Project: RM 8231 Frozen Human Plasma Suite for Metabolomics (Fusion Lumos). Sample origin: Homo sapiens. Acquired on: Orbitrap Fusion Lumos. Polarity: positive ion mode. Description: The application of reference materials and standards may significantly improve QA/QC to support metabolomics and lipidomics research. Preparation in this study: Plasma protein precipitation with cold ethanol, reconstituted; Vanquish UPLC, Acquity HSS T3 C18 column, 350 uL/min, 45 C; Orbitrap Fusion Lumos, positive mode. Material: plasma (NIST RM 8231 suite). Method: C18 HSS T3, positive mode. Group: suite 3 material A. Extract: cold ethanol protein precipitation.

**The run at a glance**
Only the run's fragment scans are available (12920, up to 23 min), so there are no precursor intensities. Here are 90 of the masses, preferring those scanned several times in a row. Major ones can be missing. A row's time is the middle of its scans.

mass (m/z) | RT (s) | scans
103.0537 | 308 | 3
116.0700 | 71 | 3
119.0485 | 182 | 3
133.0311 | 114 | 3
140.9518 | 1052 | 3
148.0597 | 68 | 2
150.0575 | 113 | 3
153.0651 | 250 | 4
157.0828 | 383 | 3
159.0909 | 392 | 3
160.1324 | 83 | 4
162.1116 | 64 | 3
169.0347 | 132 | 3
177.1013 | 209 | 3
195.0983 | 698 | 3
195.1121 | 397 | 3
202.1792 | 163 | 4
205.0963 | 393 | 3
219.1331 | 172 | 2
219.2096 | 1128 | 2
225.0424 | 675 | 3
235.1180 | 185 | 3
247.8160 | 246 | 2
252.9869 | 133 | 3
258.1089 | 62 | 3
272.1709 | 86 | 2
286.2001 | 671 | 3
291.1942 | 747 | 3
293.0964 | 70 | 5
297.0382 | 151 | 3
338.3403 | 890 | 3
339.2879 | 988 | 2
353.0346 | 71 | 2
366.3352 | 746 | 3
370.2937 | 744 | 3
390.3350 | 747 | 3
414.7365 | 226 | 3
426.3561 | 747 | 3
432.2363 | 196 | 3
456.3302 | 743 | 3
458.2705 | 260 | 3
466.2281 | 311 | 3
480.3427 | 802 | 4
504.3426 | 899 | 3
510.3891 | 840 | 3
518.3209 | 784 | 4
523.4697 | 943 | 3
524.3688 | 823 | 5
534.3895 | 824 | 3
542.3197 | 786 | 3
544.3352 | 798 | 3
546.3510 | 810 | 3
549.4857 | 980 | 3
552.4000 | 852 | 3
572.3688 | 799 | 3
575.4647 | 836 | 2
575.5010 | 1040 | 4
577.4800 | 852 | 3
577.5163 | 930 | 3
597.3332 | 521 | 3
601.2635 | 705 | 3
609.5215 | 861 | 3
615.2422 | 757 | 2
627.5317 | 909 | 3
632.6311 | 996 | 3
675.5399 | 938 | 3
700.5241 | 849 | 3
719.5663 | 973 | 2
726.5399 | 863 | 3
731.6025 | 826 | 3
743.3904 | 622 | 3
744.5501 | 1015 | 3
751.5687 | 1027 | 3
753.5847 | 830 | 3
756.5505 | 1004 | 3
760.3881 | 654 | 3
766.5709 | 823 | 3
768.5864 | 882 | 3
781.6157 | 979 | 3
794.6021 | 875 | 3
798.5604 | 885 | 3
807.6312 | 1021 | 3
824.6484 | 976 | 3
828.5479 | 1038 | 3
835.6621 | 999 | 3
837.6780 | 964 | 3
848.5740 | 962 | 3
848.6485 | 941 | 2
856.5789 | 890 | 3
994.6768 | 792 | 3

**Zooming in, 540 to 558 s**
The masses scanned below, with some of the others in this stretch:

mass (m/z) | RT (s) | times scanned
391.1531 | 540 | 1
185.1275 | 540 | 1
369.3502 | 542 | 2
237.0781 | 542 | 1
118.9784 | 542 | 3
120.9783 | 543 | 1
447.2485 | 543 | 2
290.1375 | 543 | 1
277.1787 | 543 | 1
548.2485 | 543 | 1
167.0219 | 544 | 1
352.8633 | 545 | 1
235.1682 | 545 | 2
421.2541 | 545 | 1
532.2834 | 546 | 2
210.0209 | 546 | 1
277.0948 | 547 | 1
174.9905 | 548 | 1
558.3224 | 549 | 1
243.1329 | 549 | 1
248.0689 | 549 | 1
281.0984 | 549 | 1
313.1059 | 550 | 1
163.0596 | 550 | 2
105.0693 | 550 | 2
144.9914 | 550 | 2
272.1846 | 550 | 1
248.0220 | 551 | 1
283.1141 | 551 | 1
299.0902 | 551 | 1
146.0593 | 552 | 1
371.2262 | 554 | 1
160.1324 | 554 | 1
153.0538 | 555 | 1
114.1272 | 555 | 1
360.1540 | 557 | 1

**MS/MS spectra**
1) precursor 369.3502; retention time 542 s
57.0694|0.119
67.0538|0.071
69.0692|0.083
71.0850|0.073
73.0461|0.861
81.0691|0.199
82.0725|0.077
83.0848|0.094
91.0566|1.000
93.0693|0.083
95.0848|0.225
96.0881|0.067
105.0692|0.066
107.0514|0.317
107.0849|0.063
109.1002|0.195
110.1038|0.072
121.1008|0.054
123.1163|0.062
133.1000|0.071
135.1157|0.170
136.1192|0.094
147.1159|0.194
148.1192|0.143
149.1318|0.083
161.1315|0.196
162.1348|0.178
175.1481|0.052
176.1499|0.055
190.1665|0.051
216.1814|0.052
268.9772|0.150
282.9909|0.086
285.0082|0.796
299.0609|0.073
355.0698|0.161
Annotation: Composition C27H45+; not identified further. A better scan would help confirm this. Some main peaks are unassigned, so the spectrum may be mixed.

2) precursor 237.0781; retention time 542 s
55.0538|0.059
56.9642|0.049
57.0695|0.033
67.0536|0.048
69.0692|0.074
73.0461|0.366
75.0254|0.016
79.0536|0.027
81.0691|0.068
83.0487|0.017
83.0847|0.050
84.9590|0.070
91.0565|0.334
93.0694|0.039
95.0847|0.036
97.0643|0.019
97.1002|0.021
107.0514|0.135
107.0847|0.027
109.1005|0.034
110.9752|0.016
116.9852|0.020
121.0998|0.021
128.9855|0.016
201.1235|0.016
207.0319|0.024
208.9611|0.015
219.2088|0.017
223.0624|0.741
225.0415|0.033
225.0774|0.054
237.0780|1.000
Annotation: Likely siloxane background ion.

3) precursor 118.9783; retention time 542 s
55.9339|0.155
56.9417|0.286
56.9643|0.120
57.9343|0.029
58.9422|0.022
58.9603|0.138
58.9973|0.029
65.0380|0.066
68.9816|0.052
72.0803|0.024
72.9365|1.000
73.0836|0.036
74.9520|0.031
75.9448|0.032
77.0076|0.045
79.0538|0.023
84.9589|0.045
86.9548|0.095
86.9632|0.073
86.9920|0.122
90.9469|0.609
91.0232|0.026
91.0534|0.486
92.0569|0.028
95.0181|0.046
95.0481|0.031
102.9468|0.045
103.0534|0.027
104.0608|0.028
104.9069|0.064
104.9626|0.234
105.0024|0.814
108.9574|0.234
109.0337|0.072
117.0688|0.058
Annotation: Probably not a sample metabolite as such: iron adduct ion, FeC2H7O2+.

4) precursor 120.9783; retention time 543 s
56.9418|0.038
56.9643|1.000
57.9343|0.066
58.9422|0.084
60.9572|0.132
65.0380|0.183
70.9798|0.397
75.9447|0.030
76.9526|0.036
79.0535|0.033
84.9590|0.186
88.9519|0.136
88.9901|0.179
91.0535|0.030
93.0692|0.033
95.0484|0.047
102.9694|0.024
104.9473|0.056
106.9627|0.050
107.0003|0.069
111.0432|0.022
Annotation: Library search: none. Formula: undetermined. Losses from the precursor: CH4O to 88.9519, C2H4O2 to 60.9572.

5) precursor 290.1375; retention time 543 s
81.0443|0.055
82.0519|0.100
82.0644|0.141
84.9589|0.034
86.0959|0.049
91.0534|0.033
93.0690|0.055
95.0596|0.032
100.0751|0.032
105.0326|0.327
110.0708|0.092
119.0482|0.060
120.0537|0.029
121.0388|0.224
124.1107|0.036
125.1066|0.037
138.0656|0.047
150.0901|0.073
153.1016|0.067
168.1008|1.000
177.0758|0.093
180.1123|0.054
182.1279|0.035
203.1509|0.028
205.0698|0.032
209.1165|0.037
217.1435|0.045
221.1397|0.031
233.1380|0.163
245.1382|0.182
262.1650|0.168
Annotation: [M+H]+ of C16H19NO4; best candidate, uncertain: Benzoylecgonine, CN1C2CCC1C(C(=O)O)C(OC(=O)c1ccccc1)C2. Likely class: Benzene and substituted derivatives.
Possible structures for C16H19NO4 [M+H]+ (probability):
- 60% Benzoylecgonine, CN1C2CCC1C(C(=O)O)C(OC(=O)c1ccccc1)C2
- 6% CN1C2CCC1(C(=O)c1ccccc1)C(C(=O)O)C(O)C2
- 6% CN1C2CCC1C(C(=O)c1ccccc1)C(O)C2C(=O)O
- 28% something else
Peak formulas, by exact mass:
- 245.1382 C15H19NO2+•
- 168.1008 C9H14NO2+
- 150.0901 C9H12NO+
- 119.0482 C8H7O+
- 105.0326 C7H5O+
- 93.0690 C7H9+
- 86.0959 C5H12N+
- 82.0644 C5H8N+

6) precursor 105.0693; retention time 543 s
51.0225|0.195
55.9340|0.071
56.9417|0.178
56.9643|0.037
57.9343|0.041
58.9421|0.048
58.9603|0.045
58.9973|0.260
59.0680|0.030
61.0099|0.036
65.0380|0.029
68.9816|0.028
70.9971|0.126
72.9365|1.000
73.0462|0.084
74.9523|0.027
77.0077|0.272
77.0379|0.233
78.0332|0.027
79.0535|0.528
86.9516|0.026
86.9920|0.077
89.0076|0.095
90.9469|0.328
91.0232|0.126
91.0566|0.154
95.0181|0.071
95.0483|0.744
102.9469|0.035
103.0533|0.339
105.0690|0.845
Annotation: Tentative composition C8H9+. Some main peaks are unassigned, so the spectrum may be mixed.

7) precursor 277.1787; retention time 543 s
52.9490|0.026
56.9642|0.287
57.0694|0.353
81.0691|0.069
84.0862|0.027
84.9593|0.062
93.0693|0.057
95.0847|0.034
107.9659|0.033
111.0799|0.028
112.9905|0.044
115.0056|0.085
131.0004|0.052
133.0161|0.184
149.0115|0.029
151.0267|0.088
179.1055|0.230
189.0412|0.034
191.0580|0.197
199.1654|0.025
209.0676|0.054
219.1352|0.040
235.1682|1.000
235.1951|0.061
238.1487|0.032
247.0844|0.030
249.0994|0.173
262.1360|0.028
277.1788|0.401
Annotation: Tentative composition C17H25O3+.
Possible structures for C17H24O3 [M+H]+ (probability):
- 25% (2,6-ditert-butyl-4-formylphenyl) acetate, CC(=O)Oc1c(C(C)(C)C)cc(C=O)cc1C(C)(C)C
- 75% something else
Peak formulas, by exact mass:
- 277.1788 precursor
- 235.1682 C15H23O2+ loss of C2H2O
- 179.1055 C11H15O2+ loss of C6H10O
- 93.0693 C7H9+
- 81.0691 C6H9+
- 57.0694 C4H9+

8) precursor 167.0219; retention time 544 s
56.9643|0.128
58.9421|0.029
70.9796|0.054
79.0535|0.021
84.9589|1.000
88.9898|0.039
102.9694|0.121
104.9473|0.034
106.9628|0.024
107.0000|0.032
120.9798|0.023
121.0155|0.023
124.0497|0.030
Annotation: Likely inorganic or metal-containing ion.

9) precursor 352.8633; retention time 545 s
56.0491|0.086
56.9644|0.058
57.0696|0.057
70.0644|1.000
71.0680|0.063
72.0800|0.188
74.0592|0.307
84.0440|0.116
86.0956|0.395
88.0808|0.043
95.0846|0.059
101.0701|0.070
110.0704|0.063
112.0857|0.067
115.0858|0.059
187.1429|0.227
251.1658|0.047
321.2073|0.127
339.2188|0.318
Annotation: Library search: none. Formula: undetermined. Small ions: 115.0858 C5H11N2O+, 112.0857 C5H10N3+, 110.0704 C5H8N3+, 101.0701 C4H9N2O+, 95.0846 C7H11+, 86.0956 C5H12N+, 84.0440 C4H6NO+, 74.0592 C3H8NO+, 72.0800 C4H10N+, 70.0644 C4H8N+, 57.0696 C4H9+, 56.0491 C3H6N+.

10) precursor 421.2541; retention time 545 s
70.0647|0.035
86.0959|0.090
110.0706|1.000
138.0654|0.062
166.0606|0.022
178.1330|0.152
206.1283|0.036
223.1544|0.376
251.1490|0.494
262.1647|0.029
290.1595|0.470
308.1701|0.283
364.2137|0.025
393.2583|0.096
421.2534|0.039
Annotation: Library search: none. Formula candidates: C20H33N6O4+, score 0.13. Small ions: 138.0654 C6H8N3O+, 110.0706 C5H8N3+, 86.0959 C5H12N+.

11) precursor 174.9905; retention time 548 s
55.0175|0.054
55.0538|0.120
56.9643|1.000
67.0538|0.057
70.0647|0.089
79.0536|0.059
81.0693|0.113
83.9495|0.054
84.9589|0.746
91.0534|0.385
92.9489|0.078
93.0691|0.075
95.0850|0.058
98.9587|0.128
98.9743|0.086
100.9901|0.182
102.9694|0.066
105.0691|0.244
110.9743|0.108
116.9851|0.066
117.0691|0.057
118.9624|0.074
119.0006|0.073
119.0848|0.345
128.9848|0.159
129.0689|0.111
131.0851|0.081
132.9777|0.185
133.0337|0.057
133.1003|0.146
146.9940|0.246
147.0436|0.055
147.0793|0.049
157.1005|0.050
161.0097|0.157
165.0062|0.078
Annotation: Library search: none. Formula: undetermined. Losses from the precursor: CH2O2 to 128.9848, CH2O2 + H2O to 110.9743, C2H2O3 to 100.9901. Small ions: 55.0175 C3H3O+.

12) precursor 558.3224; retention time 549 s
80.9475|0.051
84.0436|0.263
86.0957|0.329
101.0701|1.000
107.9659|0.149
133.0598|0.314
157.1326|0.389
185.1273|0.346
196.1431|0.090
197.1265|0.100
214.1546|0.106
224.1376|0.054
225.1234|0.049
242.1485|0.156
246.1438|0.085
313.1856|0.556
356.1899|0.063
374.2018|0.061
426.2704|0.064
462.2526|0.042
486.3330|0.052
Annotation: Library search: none. Formula: undetermined. Small ions: 157.1326 C8H17N2O+, 101.0701 C4H9N2O+, 86.0957 C5H12N+, 84.0436 C4H6NO+.

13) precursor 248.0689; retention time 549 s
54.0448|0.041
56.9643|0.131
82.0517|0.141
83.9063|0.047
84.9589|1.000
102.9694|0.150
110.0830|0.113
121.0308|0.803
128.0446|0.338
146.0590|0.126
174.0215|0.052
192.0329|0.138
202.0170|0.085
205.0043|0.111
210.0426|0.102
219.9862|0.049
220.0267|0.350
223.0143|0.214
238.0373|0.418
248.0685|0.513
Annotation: Composition C8H14N3O4S+; not identified further. Some main peaks are unassigned, so the spectrum may be mixed.

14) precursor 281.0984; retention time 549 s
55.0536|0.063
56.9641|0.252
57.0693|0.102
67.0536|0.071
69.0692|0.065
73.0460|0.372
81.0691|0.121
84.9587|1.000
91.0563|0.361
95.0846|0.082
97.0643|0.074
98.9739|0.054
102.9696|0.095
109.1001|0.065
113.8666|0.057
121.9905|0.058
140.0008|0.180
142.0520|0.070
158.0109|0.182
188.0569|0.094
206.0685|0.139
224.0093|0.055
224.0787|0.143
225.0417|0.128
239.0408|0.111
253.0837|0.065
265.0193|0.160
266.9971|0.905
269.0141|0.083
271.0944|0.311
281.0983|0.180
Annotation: Probably not a sample metabolite as such: calcium adduct ion, CaC12H21N2OS+. A better scan would help confirm this.

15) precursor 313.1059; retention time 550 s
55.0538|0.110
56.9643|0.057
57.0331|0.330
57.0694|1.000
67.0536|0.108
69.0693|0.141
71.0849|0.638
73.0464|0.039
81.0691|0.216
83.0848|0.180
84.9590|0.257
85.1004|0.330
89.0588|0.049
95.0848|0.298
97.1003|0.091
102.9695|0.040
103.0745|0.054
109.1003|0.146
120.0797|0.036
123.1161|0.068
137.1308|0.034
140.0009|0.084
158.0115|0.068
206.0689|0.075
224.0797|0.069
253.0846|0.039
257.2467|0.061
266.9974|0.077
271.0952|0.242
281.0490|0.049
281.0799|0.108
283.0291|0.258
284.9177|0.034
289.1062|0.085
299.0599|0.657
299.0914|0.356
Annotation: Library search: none. Formula: undetermined. Losses from the precursor: CH4O to 281.0799, C2H2O to 271.0952. Small ions: 123.1161 C9H15+, 109.1003 C8H13+, 103.0745 C5H11O2+, 97.1003 C7H13+, 95.0848 C7H11+, 85.1004 C6H13+, 83.0848 C6H11+, 81.0691 C6H9+, 71.0849 C5H11+, 69.0693 C5H9+, 67.0536 C5H7+, 57.0694 C4H9+, 57.0331 C3H5O+, 55.0538 C4H7+.

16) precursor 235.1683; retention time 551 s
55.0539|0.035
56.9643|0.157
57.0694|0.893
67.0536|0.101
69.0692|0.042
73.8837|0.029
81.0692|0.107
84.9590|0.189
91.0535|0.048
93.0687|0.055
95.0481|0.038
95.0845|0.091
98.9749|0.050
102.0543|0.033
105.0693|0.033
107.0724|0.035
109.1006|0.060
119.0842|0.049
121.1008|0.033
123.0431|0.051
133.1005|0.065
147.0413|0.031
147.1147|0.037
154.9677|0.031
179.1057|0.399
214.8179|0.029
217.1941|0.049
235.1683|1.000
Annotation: [M+H]+ of C15H22O2; a weak lead is 3,5-Ditert-butyl-4-hydroxybenzaldehyde, CC(C)(C)c1cc(C=O)cc(C(C)(C)C)c1O or something close to it.
Possible structures for C15H22O2 [M+H]+ (probability):
- 36% 3,5-Ditert-butyl-4-hydroxybenzaldehyde, CC(C)(C)c1cc(C=O)cc(C(C)(C)C)c1O
- 12% 3,5-Di-tert-butylsalicylaldehyde, CC(C)(C)c1cc(C=O)c(O)c(C(C)(C)C)c1
- 52% something else
Peak formulas, by exact mass:
- 235.1683 precursor
- 179.1057 C11H15O2+ loss of C4H8
- 147.1147 C11H15+ loss of C4H8O2
- 133.1005 C10H13+
- 123.0431 C7H7O2+
- 119.0842 C9H11+
- 109.1006 C8H13+
- 95.0845 C7H11+
- 95.0481 C6H7O+
- 93.0687 C7H9+
- 91.0535 C7H7+
- 81.0692 C6H9+
- 69.0692 C5H9+
- 67.0536 C5H7+
- 57.0694 C4H9+

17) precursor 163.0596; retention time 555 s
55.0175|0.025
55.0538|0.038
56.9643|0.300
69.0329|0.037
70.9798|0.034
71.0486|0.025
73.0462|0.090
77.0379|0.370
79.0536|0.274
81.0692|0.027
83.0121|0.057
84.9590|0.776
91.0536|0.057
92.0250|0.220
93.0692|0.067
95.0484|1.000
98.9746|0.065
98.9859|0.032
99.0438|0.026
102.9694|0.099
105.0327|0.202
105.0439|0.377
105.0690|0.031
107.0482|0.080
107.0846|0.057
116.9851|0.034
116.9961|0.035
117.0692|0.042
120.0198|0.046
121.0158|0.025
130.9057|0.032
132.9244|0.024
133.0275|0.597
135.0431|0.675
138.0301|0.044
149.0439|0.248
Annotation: Tentative composition C6H11O5+.

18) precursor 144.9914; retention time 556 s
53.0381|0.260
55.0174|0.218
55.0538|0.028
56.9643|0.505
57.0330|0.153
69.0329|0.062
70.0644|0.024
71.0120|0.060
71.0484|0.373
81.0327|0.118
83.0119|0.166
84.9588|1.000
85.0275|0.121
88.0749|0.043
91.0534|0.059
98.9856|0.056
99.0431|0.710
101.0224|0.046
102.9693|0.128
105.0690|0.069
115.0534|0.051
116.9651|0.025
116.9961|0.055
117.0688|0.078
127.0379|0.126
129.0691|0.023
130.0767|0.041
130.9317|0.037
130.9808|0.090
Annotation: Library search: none. Formula: undetermined. Small ions: 83.0119 C4H3O2+, 71.0120 C3H3O2+.

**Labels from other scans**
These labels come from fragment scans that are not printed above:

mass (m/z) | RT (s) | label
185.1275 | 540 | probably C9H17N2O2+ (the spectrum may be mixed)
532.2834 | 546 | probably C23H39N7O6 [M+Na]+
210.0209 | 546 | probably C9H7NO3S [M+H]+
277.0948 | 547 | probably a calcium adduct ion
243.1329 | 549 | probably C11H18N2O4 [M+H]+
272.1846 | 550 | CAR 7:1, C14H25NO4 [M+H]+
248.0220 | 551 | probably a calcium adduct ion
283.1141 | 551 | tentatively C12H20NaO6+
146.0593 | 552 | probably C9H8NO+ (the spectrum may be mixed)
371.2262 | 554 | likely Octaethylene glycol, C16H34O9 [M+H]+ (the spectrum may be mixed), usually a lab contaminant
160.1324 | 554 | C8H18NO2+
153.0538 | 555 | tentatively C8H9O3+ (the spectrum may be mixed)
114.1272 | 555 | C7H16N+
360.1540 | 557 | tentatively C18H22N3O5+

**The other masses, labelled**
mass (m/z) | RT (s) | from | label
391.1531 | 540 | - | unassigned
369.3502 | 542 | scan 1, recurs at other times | probably C27H45+ (the spectrum may be mixed) (perhaps background, or a peak's tail)
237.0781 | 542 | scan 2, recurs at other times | probably a siloxane background ion (perhaps background, or a peak's tail)
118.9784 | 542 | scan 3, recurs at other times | probably an iron adduct ion (perhaps background, or a peak's tail)
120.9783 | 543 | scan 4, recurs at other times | unassigned (perhaps background, or a peak's tail)
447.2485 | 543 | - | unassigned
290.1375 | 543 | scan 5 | tentatively Benzoylecgonine, C16H19NO4 [M+H]+
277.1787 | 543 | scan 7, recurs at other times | tentatively C17H25O3+ (perhaps background, or a peak's tail)
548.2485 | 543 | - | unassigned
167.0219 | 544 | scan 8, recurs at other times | probably an inorganic or metal-containing ion (perhaps background, or a peak's tail)
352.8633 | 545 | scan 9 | unassigned
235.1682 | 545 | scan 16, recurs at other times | tentatively 3,5-Ditert-butyl-4-hydroxybenzaldehyde or an isomer, C15H22O2 [M+H]+, usually a lab contaminant (perhaps background, or a peak's tail)
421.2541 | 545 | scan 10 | unassigned
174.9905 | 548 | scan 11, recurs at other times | unassigned (perhaps background, or a peak's tail)
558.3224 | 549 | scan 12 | unassigned
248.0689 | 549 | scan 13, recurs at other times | probably C8H14N3O4S+ (the spectrum may be mixed) (perhaps background, or a peak's tail)
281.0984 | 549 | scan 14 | probably a calcium adduct ion
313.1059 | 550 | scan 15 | unassigned
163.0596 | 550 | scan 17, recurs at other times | tentatively C6H11O5+ (perhaps background, or a peak's tail)
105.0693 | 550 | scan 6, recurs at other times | tentatively C8H9+ (the spectrum may be mixed) (perhaps background, or a peak's tail)
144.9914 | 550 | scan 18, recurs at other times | unassigned (perhaps background, or a peak's tail)
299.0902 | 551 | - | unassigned